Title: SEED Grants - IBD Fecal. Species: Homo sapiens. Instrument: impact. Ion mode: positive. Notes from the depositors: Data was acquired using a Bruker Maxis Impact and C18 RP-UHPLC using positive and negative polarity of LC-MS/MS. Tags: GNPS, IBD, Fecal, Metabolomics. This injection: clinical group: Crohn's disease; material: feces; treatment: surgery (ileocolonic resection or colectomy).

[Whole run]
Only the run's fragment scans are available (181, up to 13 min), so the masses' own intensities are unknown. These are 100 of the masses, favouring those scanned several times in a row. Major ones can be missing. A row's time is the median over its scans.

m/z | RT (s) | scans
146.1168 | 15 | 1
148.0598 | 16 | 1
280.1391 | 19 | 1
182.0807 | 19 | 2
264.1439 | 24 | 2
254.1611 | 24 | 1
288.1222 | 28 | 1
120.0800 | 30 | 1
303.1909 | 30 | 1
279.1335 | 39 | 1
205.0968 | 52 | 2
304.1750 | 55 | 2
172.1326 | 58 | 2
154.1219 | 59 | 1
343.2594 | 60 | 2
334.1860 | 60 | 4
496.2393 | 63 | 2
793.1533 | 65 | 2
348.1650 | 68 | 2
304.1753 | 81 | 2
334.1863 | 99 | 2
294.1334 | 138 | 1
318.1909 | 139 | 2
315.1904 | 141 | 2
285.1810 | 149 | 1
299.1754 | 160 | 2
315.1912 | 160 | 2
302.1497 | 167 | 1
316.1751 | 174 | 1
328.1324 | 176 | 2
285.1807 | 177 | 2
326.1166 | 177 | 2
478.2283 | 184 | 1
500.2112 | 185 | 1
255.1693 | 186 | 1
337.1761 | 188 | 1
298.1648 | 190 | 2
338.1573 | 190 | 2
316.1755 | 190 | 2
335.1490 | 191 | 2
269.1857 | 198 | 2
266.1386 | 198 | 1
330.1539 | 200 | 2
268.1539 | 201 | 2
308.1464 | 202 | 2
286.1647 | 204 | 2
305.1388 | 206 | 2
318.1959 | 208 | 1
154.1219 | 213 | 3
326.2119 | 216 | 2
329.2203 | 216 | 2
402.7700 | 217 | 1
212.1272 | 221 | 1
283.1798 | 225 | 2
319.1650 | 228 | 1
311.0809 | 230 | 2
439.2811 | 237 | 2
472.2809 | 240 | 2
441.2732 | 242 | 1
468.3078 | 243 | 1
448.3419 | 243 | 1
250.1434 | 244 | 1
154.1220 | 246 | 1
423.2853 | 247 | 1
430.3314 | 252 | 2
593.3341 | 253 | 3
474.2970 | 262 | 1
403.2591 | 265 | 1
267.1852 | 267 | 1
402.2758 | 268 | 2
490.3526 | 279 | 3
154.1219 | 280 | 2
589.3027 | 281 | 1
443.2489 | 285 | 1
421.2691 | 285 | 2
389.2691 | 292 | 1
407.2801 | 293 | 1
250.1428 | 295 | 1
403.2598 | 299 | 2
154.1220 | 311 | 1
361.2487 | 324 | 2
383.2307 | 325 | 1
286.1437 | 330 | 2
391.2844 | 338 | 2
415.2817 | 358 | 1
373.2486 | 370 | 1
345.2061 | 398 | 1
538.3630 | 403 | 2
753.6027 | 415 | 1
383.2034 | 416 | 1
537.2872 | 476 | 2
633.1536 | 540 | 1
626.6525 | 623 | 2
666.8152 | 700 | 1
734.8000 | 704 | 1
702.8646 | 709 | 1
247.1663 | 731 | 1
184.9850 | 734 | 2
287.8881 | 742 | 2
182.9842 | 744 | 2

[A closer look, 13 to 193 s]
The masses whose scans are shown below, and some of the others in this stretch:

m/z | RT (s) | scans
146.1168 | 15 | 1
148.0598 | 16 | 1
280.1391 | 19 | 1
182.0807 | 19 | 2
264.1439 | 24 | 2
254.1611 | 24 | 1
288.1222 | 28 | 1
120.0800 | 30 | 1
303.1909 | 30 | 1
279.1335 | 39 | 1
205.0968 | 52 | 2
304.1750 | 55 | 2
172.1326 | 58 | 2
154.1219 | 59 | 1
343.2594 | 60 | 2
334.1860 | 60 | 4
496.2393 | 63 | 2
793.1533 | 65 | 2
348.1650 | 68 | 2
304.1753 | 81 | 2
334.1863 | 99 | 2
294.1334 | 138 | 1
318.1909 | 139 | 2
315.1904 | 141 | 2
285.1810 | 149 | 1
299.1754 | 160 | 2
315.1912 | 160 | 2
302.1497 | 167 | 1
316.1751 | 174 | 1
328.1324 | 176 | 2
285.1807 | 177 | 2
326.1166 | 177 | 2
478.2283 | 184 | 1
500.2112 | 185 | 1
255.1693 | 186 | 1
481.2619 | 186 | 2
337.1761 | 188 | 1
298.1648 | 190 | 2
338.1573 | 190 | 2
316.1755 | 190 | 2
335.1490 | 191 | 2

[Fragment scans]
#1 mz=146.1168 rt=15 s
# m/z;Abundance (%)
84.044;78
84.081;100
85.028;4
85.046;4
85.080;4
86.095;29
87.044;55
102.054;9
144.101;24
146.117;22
The ion is C7H16NO2+. (p = 0.99).
Peak assignments:
  84.044: C4H6NO+
  84.081: C5H10N+ (loss of C2H6O2)
  86.095: C5H12N+ (loss of C2H4O2)
  87.044: C4H7O2+ (loss of C3H9N)
  102.054: C4H8NO2+ (loss of C3H8)
  146.117: precursor

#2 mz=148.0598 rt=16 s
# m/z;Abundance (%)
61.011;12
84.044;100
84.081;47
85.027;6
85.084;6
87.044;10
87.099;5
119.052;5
Best structure, with high confidence: glutamic acid, NC(CCC(=O)O)C(=O)O (C5H9NO4, [M+H]+). (p = 0.96). Class: Carboxylic acids and derivatives.
Ranked candidates for C5H9NO4 [M+H]+:
  glutamic acid, NC(CCC(=O)O)C(=O)O 0.96
  not listed 0.04
Peak assignments:
  84.044: C4H6NO+ (loss of CH2O2 + H2O)
  85.027: C4H5O2+ (loss of CH5NO2)
  87.044: C4H7O2+ (loss of CH3NO2)

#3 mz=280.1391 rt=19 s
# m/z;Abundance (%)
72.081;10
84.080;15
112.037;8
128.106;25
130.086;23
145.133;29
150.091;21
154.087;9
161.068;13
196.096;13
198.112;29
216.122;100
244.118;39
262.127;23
Ion C11H22NO7+, likely [M+H]+ of C11H21NO7; structure open. (p = 0.95). Class: Carboxylic acids and derivatives.
Ranked candidates for C11H21NO7 [M+H]+:
  CC(C)C(NCC(=O)C(O)C(O)C(O)CO)C(=O)O 0.22
  N-(1-Deoxy-1-fructosyl)valine, CC(C)C(NCC1(O)OC(CO)C(O)C1O)C(=O)O 0.20
  N-(1-deoxy-fructopyranos-1-yl)-valine betaine, CC(C)C(NCC1(O)OCC(O)C(O)C1O)C(=O)O 0.19
  CC(C)C(NC(C=O)C(O)C(O)C(O)CO)C(=O)O 0.08
  not listed 0.31
Peak assignments:
  72.081: C4H10N+
  84.080: C5H10N+
  112.037: C5H6NO2+
  128.106: C7H14NO+
  130.086: C6H12NO2+
  150.091: C9H12NO+
  196.096: C10H14NO3+
  198.112: C10H16NO3+
  216.122: C10H18NO4+ (loss of CH2O2 + H2O)
  244.118: C11H18NO5+ (loss of 2 H2O)
  262.127: C11H20NO6+ (loss of H2O)

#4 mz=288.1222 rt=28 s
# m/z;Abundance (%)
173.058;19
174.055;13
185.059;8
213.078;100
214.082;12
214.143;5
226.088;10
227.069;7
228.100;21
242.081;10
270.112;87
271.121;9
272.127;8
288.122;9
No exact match. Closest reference: Oxymorphone, CN1CCC23c4c5ccc(O)c4OC2C(=O)CCC3(O)C1C5 ([M+H]+ 302.1387), shifted by -14.0157 (-CH2). So [M+H]+ of C16H17NO4. Reads as one CH2 fewer (demethylated form or lower homolog). Treat the relationship as a lead only.
Peak assignments:
  173.058: C11H9O2+
  174.055: C10H8NO2+
  185.059: C12H9O2+
  227.069: C14H11O3+ (loss of C2H7NO)
  228.100: C14H14NO2+ (loss of C2H4O2)
  270.112: C16H16NO3+ (loss of H2O)
  288.122: precursor

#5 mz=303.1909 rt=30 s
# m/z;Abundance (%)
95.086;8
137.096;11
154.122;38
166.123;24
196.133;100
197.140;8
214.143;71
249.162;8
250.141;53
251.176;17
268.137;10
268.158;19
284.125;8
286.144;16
Ion formula probably C14H27N2O5+. (p = 0.52).
Ranked candidates for C14H26N2O5 [M+H]+:
  COCC(=O)NCC1OC(CO)C(O)C1N1CCCCC1 0.40
  not listed 0.60
Peak assignments:
  95.086: C7H11+
  137.096: C9H13O+
  166.123: C10H16NO+
  196.133: C11H18NO2+
  214.143: C11H20NO3+ (loss of C3H7NO2)
  250.141: C14H20NO3+ (loss of 2 H2O + NH3)

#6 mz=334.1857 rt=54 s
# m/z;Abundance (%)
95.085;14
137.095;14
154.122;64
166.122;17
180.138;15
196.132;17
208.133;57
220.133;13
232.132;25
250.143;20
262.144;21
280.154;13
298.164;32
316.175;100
Ion C15H28NO7+, likely [M+H]+ of C15H27NO7; structure open. (p = 0.98).
Peak assignments:
  95.085: C7H11+
  137.095: C9H13O+
  166.122: C10H16NO+
  180.138: C11H18NO+
  196.132: C11H18NO2+
  208.133: C12H18NO2+
  220.133: C13H18NO2+
  232.132: C14H18NO2+
  250.143: C14H20NO3+
  262.144: C15H20NO3+
  280.154: C15H22NO4+ (loss of 3 H2O)
  298.164: C15H24NO5+ (loss of 2 H2O)
  316.175: C15H26NO6+ (loss of H2O)

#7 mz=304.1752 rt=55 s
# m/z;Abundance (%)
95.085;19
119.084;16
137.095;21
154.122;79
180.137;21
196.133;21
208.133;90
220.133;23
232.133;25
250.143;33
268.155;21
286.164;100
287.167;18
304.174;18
Ion C14H26NO6+, likely [M+H]+ of C14H25NO6; structure open. (p = 0.98).
Ranked candidates for C14H25NO6 [M+H]+:
  CC(C)CC1CC(=O)N(CC2(O)OCC(O)C(O)C2O)C1 0.11
  O=C1CC2(CCCCC2)CN1C(O)C(O)C(O)C(O)CO (in silico) 0.03
  not listed 0.86
Peak assignments:
  95.085: C7H11+
  119.084: C9H11+
  137.095: C9H13O+
  180.137: C11H18NO+
  196.133: C11H18NO2+
  208.133: C12H18NO2+
  220.133: C13H18NO2+
  232.133: C14H18NO2+
  250.143: C14H20NO3+ (loss of 3 H2O)
  268.155: C14H22NO4+ (loss of 2 H2O)
  286.164: C14H24NO5+ (loss of H2O)
  304.174: precursor

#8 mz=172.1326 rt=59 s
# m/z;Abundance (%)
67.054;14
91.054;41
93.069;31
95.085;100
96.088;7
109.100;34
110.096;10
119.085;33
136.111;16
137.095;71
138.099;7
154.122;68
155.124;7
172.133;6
gabapentin, C9H17NO2, [M+H]+, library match (level 2). SMILES NCC1(CC(=O)O)CCCCC1 Isomers are not excluded. Compound class: Organic acids and derivatives / Carboxylic acids and derivatives.
Peak assignments:
  91.054: C7H7+
  93.069: C7H9+
  95.085: C7H11+ (loss of C2H7NO2)
  109.100: C8H13+ (loss of CH5NO2)
  110.096: C7H12N+ (loss of C2H6O2)
  119.085: C9H11+ (loss of 2 H2O + NH3)
  136.111: C9H14N+ (loss of 2 H2O)
  137.095: C9H13O+ (loss of H2O + NH3)
  172.133: precursor

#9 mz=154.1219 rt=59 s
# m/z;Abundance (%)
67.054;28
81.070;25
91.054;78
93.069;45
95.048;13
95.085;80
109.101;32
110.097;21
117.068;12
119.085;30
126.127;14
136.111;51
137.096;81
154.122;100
Comes out with scan 8, and the two masses fit one molecule, C9H17NO2, as [M+H]+ there and [M+H-H2O]+ here. The ion is then C9H16NO+.
Peak assignments:
  67.054: C5H7+ (loss of C4H9NO)
  81.070: C6H9+ (loss of C3H7NO)
  91.054: C7H7+
  93.069: C7H9+ (loss of C2H7NO)
  95.048: C6H7O+ (loss of C3H9N)
  95.085: C7H11+ (loss of C2H5NO)
  109.101: C8H13+ (loss of CH3NO)
  110.097: C7H12N+ (loss of C2H4O)
  119.085: C9H11+ (loss of H2O + NH3)
  126.127: C8H16N+ (loss of CO)
  136.111: C9H14N+ (loss of H2O)
  137.096: C9H13O+ (loss of NH3)

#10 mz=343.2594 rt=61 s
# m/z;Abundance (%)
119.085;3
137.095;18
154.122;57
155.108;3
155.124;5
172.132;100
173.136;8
Comes out with scan 8, and the two masses fit one molecule, C9H17NO2, as [M+H]+ there and [2M+H]+ here. So this ion is probably C18H35N2O4+.
Peak assignments:
  137.095: C9H13O+
  172.132: C9H18NO2+

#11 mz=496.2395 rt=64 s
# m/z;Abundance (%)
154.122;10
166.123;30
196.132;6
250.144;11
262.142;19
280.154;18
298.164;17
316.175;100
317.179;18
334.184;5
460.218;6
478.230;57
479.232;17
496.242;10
Ion C21H38NO12+, likely [M+H]+ of C21H37NO12; structure open. (p = 0.99). Class: Organooxygen compounds.
Peak assignments:
  166.123: C10H16NO+
  196.132: C11H18NO2+
  250.144: C14H20NO3+
  262.142: C15H20NO3+
  298.164: C15H24NO5+
  316.175: C15H26NO6+
  334.184: C15H28NO7+
  460.218: C21H34NO10+ (loss of 2 H2O)
  478.230: C21H36NO11+ (loss of H2O)
  496.242: precursor

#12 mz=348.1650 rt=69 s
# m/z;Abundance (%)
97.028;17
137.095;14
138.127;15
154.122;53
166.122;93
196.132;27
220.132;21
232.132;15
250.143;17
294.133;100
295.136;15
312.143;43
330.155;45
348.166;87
The ion is C15H26NO8+. (p = 0.98).
Peak assignments:
  97.028: C5H5O2+
  137.095: C9H13O+
  138.127: C9H16N+
  166.122: C10H16NO+
  196.132: C11H18NO2+
  220.132: C13H18NO2+
  232.132: C14H18NO2+
  250.143: C14H20NO3+
  294.133: C15H20NO5+ (loss of 3 H2O)
  312.143: C15H22NO6+ (loss of 2 H2O)
  330.155: C15H24NO7+ (loss of H2O)
  348.166: precursor

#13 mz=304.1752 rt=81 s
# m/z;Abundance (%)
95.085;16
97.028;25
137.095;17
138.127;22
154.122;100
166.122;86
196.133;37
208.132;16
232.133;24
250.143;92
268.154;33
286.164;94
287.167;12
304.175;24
Ion C14H26NO6+, likely [M+H]+ of C14H25NO6; structure open. (p = 0.98).
Ranked candidates for C14H25NO6 [M+H]+:
  O=C(O)CC1(CNCC2(O)OCC(O)C2O)CCCCC1 (in silico) 0.14
  CC(C)CC1CC(=O)N(CC2(O)OCC(O)C(O)C2O)C1 0.03
  not listed 0.83
Peak assignments:
  95.085: C7H11+
  97.028: C5H5O2+
  137.095: C9H13O+
  138.127: C9H16N+
  166.122: C10H16NO+
  196.133: C11H18NO2+
  208.132: C12H18NO2+
  232.133: C14H18NO2+
  250.143: C14H20NO3+ (loss of 3 H2O)
  268.154: C14H22NO4+ (loss of 2 H2O)
  286.164: C14H24NO5+ (loss of H2O)
  304.175: precursor

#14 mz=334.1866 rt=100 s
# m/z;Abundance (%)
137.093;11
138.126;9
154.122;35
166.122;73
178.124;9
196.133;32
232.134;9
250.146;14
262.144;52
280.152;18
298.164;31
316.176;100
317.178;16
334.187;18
Ion C15H28NO7+, likely [M+H]+ of C15H27NO7; structure open. (p = 0.90).
Peak assignments:
  138.126: C9H16N+
  166.122: C10H16NO+
  196.133: C11H18NO2+
  232.134: C14H18NO2+
  262.144: C15H20NO3+
  280.152: C15H22NO4+ (loss of 3 H2O)
  298.164: C15H24NO5+ (loss of 2 H2O)
  316.176: C15H26NO6+ (loss of H2O)
  334.187: precursor

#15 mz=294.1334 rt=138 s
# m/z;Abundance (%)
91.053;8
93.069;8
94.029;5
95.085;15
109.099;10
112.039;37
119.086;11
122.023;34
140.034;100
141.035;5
Ion C15H20NO5+, likely [M+H]+ of C15H19NO5; structure open. (p = 0.74).
Peak assignments:
  91.053: C7H7+
  93.069: C7H9+
  94.029: C5H4NO+
  95.085: C7H11+
  109.099: C8H13+
  112.039: C5H6NO2+
  119.086: C9H11+
  122.023: C6H4NO2+
  140.034: C6H6NO3+

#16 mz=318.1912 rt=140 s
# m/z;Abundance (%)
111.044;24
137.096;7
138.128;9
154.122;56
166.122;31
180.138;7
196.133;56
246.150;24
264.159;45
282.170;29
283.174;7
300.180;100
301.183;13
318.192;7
Ion C15H28NO6+, likely [M+H]+ of C15H27NO6; structure open. (p = 0.95).
Peak assignments:
  111.044: C6H7O2+
  137.096: C9H13O+
  138.128: C9H16N+
  166.122: C10H16NO+
  180.138: C11H18NO+
  196.133: C11H18NO2+
  246.150: C15H20NO2+
  264.159: C15H22NO3+ (loss of 3 H2O)
  282.170: C15H24NO4+ (loss of 2 H2O)
  300.180: C15H26NO5+ (loss of H2O)
  318.192: precursor

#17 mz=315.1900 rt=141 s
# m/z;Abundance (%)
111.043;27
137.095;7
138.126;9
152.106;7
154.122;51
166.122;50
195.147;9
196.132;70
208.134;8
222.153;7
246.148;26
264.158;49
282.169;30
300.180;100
Tentative formulas, best first: C15H27N2O5+ 0.27. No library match.

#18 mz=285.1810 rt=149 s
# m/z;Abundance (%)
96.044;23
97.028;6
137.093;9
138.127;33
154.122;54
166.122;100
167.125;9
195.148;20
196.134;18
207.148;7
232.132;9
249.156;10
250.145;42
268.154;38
The ion is C14H25N2O4+. (p = 0.95).
Peak assignments:
  96.044: C5H6NO+
  97.028: C5H5O2+
  138.127: C9H16N+
  166.122: C10H16NO+
  195.148: C11H19N2O+ (loss of C3H6O3)
  196.134: C11H18NO2+ (loss of C3H7NO2)
  207.148: C12H19N2O+ (loss of C2H6O3)
  232.132: C14H18NO2+ (loss of 2 H2O + NH3)
  250.145: C14H20NO3+ (loss of H2O + NH3)
  268.154: C14H22NO4+ (loss of NH3)

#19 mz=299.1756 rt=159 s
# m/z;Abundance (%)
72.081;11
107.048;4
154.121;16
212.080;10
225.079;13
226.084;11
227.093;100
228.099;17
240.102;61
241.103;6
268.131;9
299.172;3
The ion is C18H23N2O2+. (p = 0.99). Class: Benzazepines.
Peak assignments:
  72.081: C4H10N+
  107.048: C7H7O+
  226.084: C14H12NO2+ (loss of C4H11N)
  240.102: C15H14NO2+ (loss of C3H9N)
  268.131: C17H18NO2+ (loss of CH5N)
  299.172: precursor

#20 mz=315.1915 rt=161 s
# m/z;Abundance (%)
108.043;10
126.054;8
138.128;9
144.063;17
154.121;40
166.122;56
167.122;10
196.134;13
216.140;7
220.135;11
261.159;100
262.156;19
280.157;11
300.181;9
Neutral losses: 3 H2O to 261.159. Tentative formulas, best first: C15H27N2O5+ 0.83. Top candidate: [M+H]+ of C15H26N2O5. If C15H27N2O5+: assigned product ions: 261.159 C15H21N2O2+, 196.134 C11H18NO2+, 166.122 C10H16NO+, 144.063 C6H10NO3+, 138.128 C9H16N+, 126.054 C6H8NO2+, 108.043 C6H6NO+. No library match.

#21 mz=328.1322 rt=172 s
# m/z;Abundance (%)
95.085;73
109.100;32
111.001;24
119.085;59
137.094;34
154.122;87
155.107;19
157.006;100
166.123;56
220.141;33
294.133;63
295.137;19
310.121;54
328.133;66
Neutral losses: H2O to 310.121. Tentative formulas, best first: C14H22N3O4S+ 0.55. Top candidate: [M+H]+ of C14H21N3O4S. If C14H22N3O4S+: assigned ions: 310.121 C14H20N3O3S+, 166.123 C10H16NO+, 157.006 C5H5N2O2S+, 155.107 C9H15O2+, 119.085 C9H11+, 111.001 C4H3N2S+, 109.100 C8H13+, 95.085 C7H11+. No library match.

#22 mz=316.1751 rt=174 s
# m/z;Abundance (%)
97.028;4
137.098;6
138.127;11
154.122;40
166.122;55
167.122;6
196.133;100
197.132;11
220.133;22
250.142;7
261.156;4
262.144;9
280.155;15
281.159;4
Ion C15H26NO6+, likely [M+H]+ of C15H25NO6; structure open. (p = 0.85).
Peak assignments:
  97.028: C5H5O2+
  138.127: C9H16N+
  166.122: C10H16NO+
  196.133: C11H18NO2+
  220.133: C13H18NO2+
  250.142: C14H20NO3+
  262.144: C15H20NO3+ (loss of 3 H2O)
  280.155: C15H22NO4+ (loss of 2 H2O)

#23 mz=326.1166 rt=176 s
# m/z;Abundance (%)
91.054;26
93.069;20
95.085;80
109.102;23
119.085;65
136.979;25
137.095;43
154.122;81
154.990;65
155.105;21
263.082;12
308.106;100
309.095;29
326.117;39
Ion formula probably C14H20N3O4S+. (p = 0.54).
Ranked candidates for C14H19N3O4S [M+H]+:
  O=C(O)CC1(CN=Cc2c(O)[nH]c(=S)[nH]c2=O)CCCCC1 0.23
  not listed 0.77
Peak assignments:
  91.054: C7H7+
  93.069: C7H9+
  95.085: C7H11+
  109.102: C8H13+
  119.085: C9H11+
  137.095: C9H13O+
  154.990: C5H3N2O2S+
  263.082: C13H15N2O2S+ (loss of CH5NO2)
  308.106: C14H18N3O3S+ (loss of H2O)
  326.117: precursor

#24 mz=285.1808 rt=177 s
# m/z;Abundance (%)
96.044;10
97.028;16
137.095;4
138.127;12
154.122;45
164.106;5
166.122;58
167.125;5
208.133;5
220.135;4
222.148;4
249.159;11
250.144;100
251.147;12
The ion is C14H25N2O4+. (p = 0.95).
Peak assignments:
  96.044: C5H6NO+
  97.028: C5H5O2+
  138.127: C9H16N+
  164.106: C10H14NO+
  166.122: C10H16NO+
  208.133: C12H18NO2+ (loss of C2H7NO2)
  222.148: C13H20NO2+ (loss of CH5NO2)
  249.159: C14H21N2O2+ (loss of 2 H2O)
  250.144: C14H20NO3+ (loss of H2O + NH3)

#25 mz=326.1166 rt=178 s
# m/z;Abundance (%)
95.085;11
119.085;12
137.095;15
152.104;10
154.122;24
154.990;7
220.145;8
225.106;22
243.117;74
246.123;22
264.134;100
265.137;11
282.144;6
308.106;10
Neutral losses: H2O to 308.106. Tentative formulas, best first: C14H20N3O4S+ 0.73. Top candidate: [M+H]+ of C14H19N3O4S. If C14H20N3O4S+: peaks explained: 308.106 C14H18N3O3S+, 282.144 C13H20N3O4+, 264.134 C13H18N3O3+, 246.123 C13H16N3O2+, 243.117 C11H19N2O2S+, 225.106 C11H17N2OS+, 220.145 C12H18N3O+, 154.990 C5H3N2O2S+, 137.095 C9H13O+, 119.085 C9H11+, 95.085 C7H11+. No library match.

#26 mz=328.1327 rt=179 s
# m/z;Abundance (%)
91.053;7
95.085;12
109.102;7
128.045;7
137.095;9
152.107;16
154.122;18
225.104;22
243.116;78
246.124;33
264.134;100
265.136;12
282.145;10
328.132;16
By mass alone: 109.102 C8H13+, 95.085 C7H11+. Tentative formulas, best first: C14H22N3O4S+ 0.14. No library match.

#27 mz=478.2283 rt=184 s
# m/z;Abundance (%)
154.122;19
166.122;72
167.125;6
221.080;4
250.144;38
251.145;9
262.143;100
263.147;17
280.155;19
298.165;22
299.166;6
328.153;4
Tentatively O=C1CC2(CCCCC2)CN1CC1(O)OC(CO)C(OC2OC(CO)C(O)C(O)C2O)C1O or a related isomer (C21H35NO11, [M+H]+). (p = 0.50). Class: Organooxygen compounds.
Ranked candidates for C21H35NO11 [M+H]+:
  O=C1CC2(CCCCC2)CN1CC1(O)OC(CO)C(OC2OC(CO)C(O)C(O)C2O)C1O 0.39
  O=C1CC2(CCCCC2)CN1CC1(O)OCC(O)C(OC2OC(CO)C(O)C(O)C2O)C1O 0.08
  O=C1CC2(CCCCC2)CN1C1OC(CO)C(OC2OC(CO)C(O)C(O)C2O)C(O)C1O 0.06
  not listed 0.47
Peak assignments:
  166.122: C10H16NO+
  221.080: C12H13O4+
  250.144: C14H20NO3+
  262.143: C15H20NO3+
  280.155: C15H22NO4+
  298.165: C15H24NO5+
  328.153: C19H22NO4+

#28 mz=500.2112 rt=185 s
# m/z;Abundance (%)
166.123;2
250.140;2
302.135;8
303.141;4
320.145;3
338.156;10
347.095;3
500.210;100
Elutes with scan 27, and the two masses fit one molecule, C21H35NO11, as [M+H]+ there and [M+Na]+ here. So this ion is probably C21H35NNaO11+.
Peak assignments:
  166.123: C10H16NO+
  250.140: C12H21NNaO3+
  302.135: C15H21NNaO4+
  320.145: C15H23NNaO5+
  338.156: C15H25NNaO6+
  500.210: precursor

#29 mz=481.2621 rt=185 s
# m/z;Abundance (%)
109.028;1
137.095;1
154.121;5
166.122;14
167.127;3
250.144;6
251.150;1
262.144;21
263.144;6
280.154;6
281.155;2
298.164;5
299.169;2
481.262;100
The ion is C20H42NaO11+. This ion alone may not settle the call.

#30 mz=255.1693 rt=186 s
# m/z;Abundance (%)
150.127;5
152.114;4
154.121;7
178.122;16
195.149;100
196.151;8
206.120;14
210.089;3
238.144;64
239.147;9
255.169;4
Ion C13H23N2O3+, likely [M+H]+ of C13H22N2O3; structure open. (p = 0.81). Class: Carboxylic acids and derivatives.
Peak assignments:
  150.127: C10H16N+
  178.122: C11H16NO+ (loss of C2H7NO2)
  195.149: C11H19N2O+ (loss of C2H4O2)
  238.144: C13H20NO3+ (loss of NH3)
  255.169: precursor

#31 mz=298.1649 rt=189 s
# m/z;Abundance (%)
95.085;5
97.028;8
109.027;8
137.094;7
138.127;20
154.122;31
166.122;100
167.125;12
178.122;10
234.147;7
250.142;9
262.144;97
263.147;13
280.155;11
The ion is C15H24NO5+. (p = 0.95).
Peak assignments:
  95.085: C7H11+
  97.028: C5H5O2+
  109.027: C6H5O2+
  137.094: C9H13O+
  138.127: C9H16N+
  166.122: C10H16NO+
  178.122: C11H16NO+
  234.147: C14H20NO2+ (loss of CH2O2 + H2O)
  250.142: C14H20NO3+ (loss of CH4O2)
  262.144: C15H20NO3+ (loss of 2 H2O)
  280.155: C15H22NO4+ (loss of H2O)

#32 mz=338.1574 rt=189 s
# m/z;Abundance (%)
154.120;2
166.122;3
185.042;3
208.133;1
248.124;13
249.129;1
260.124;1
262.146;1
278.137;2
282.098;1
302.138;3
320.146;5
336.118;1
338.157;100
Ion C15H25NNaO6+, likely [M+Na]+ of C15H25NO6; structure open. (p = 0.95).
Peak assignments:
  166.122: C10H16NO+
  185.042: C6H10NaO5+
  208.133: C12H18NO2+
  248.124: C12H19NNaO3+ (loss of C3H6O3)
  260.124: C13H19NNaO3+ (loss of C2H6O3)
  320.146: C15H23NNaO5+ (loss of H2O)
  338.157: precursor

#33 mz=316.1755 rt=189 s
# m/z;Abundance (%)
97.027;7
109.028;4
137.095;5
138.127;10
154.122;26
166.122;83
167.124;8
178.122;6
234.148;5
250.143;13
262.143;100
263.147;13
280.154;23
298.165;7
Appears at about the same time as scan 32, and the two masses fit one molecule, C15H25NO6, as [M+Na]+ there and [M+H]+ here. The ion is then C15H26NO6+.
Ranked candidates for C15H25NO6 [M+H]+:
  O=C(CN1CC2(CCCCC2)CC1=O)C(O)C(O)C(O)CO (in silico) 0.15
  not listed 0.85
Peak assignments:
  97.027: C5H5O2+
  109.028: C6H5O2+
  137.095: C9H13O+
  138.127: C9H16N+
  166.122: C10H16NO+
  178.122: C11H16NO+
  234.148: C14H20NO2+
  250.143: C14H20NO3+
  262.143: C15H20NO3+ (loss of 3 H2O)
  280.154: C15H22NO4+ (loss of 2 H2O)
  298.165: C15H24NO5+ (loss of H2O)

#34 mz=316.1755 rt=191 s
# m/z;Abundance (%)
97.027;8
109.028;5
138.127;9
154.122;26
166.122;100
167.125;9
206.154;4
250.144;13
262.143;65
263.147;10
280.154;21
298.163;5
Elutes with scan 32, and together they fit one molecule, C15H25NO6, as [M+Na]+ there and [M+H]+ here. So this ion is probably C15H26NO6+.
Ranked candidates for C15H25NO6 [M+H]+:
  O=C(CN1CC2(CCCCC2)CC1=O)C(O)C(O)C(O)CO (in silico) 0.15
  not listed 0.85
Peak assignments:
  97.027: C5H5O2+
  109.028: C6H5O2+
  138.127: C9H16N+
  166.122: C10H16NO+
  250.144: C14H20NO3+
  262.143: C15H20NO3+ (loss of 3 H2O)
  280.154: C15H22NO4+ (loss of 2 H2O)
  298.163: C15H24NO5+ (loss of H2O)

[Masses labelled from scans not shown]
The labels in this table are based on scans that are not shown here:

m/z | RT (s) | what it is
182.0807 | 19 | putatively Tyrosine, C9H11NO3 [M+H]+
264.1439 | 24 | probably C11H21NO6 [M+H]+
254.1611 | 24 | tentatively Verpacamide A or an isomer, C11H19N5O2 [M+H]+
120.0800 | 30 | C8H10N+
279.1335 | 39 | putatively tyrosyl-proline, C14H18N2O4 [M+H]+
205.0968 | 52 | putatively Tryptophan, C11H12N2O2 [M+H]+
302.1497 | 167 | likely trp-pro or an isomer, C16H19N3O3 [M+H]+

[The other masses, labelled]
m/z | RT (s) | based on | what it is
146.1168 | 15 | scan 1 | C7H16NO2+
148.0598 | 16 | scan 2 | glutamic acid, C5H9NO4 [M+H]+
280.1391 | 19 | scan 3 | probably C11H21NO7 [M+H]+
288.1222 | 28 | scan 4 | probably C16H17NO4 [M+H]+
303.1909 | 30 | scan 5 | tentatively C14H27N2O5+
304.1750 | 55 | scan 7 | probably C14H25NO6 [M+H]+
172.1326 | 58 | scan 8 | putatively gabapentin, C9H17NO2 [M+H]+
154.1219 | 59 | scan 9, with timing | probably [M+H-H2O]+ of the molecule that gives 172.1326 (putatively gabapentin)
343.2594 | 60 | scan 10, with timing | probably [2M+H]+ of the molecule that gives 172.1326 (putatively gabapentin)
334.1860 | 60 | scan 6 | probably C15H27NO7 [M+H]+
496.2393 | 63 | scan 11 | probably C21H37NO12 [M+H]+
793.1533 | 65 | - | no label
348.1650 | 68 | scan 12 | C15H26NO8+
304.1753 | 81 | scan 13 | probably C14H25NO6 [M+H]+
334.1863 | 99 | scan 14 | probably C15H27NO7 [M+H]+
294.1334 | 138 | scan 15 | probably C15H19NO5 [M+H]+
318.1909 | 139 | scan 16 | probably C15H27NO6 [M+H]+
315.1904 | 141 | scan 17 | no label
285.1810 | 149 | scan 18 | C14H25N2O4+
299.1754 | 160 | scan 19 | C18H23N2O2+
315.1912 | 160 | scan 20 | no label
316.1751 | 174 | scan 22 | probably C15H25NO6 [M+H]+
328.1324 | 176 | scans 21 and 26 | no label
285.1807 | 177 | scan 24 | C14H25N2O4+
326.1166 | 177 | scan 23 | tentatively C14H20N3O4S+
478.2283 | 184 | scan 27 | tentatively O=C1CC2(CCCCC2)CN1CC1(O)OC(CO)C(OC2OC(CO)C(O)C(O)C2O)C1O or an isomer, C21H35NO11 [M+H]+
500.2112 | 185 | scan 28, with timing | probably [M+Na]+ of the molecule that gives 478.2283 (C21H35NO11)
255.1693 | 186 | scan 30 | probably C13H22N2O3 [M+H]+
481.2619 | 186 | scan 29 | probably C20H42NaO11+
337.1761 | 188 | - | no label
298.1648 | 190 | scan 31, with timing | probably [M+H-H2O]+ of the molecule that gives 316.1755 (C15H25NO6)
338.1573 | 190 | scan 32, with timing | probably [M+Na]+ of the molecule that gives 316.1755 (C15H25NO6)
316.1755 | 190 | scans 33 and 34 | probably C15H25NO6 [M+H]+
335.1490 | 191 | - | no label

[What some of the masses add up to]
- At 58 s, 3 masses probably come from one molecule, putatively gabapentin (C9H17NO2): 172.1326 [M+H]+, 154.1219 [M+H-H2O]+ and 343.2594 [2M+H]+.
- At 184 s, 2 masses probably come from one molecule, tentatively O=C1CC2(CCCCC2)CN1CC1(O)OC(CO)C(OC2OC(CO)C(O)C(O)C2O)C1O or an isomer (C21H35NO11): 478.2283 [M+H]+ and 500.2112 [M+Na]+.
- At 190 s, 3 masses probably come from one molecule, C15H25NO6: 316.1755 [M+H]+, 338.1573 [M+Na]+ and 298.1648 [M+H-H2O]+.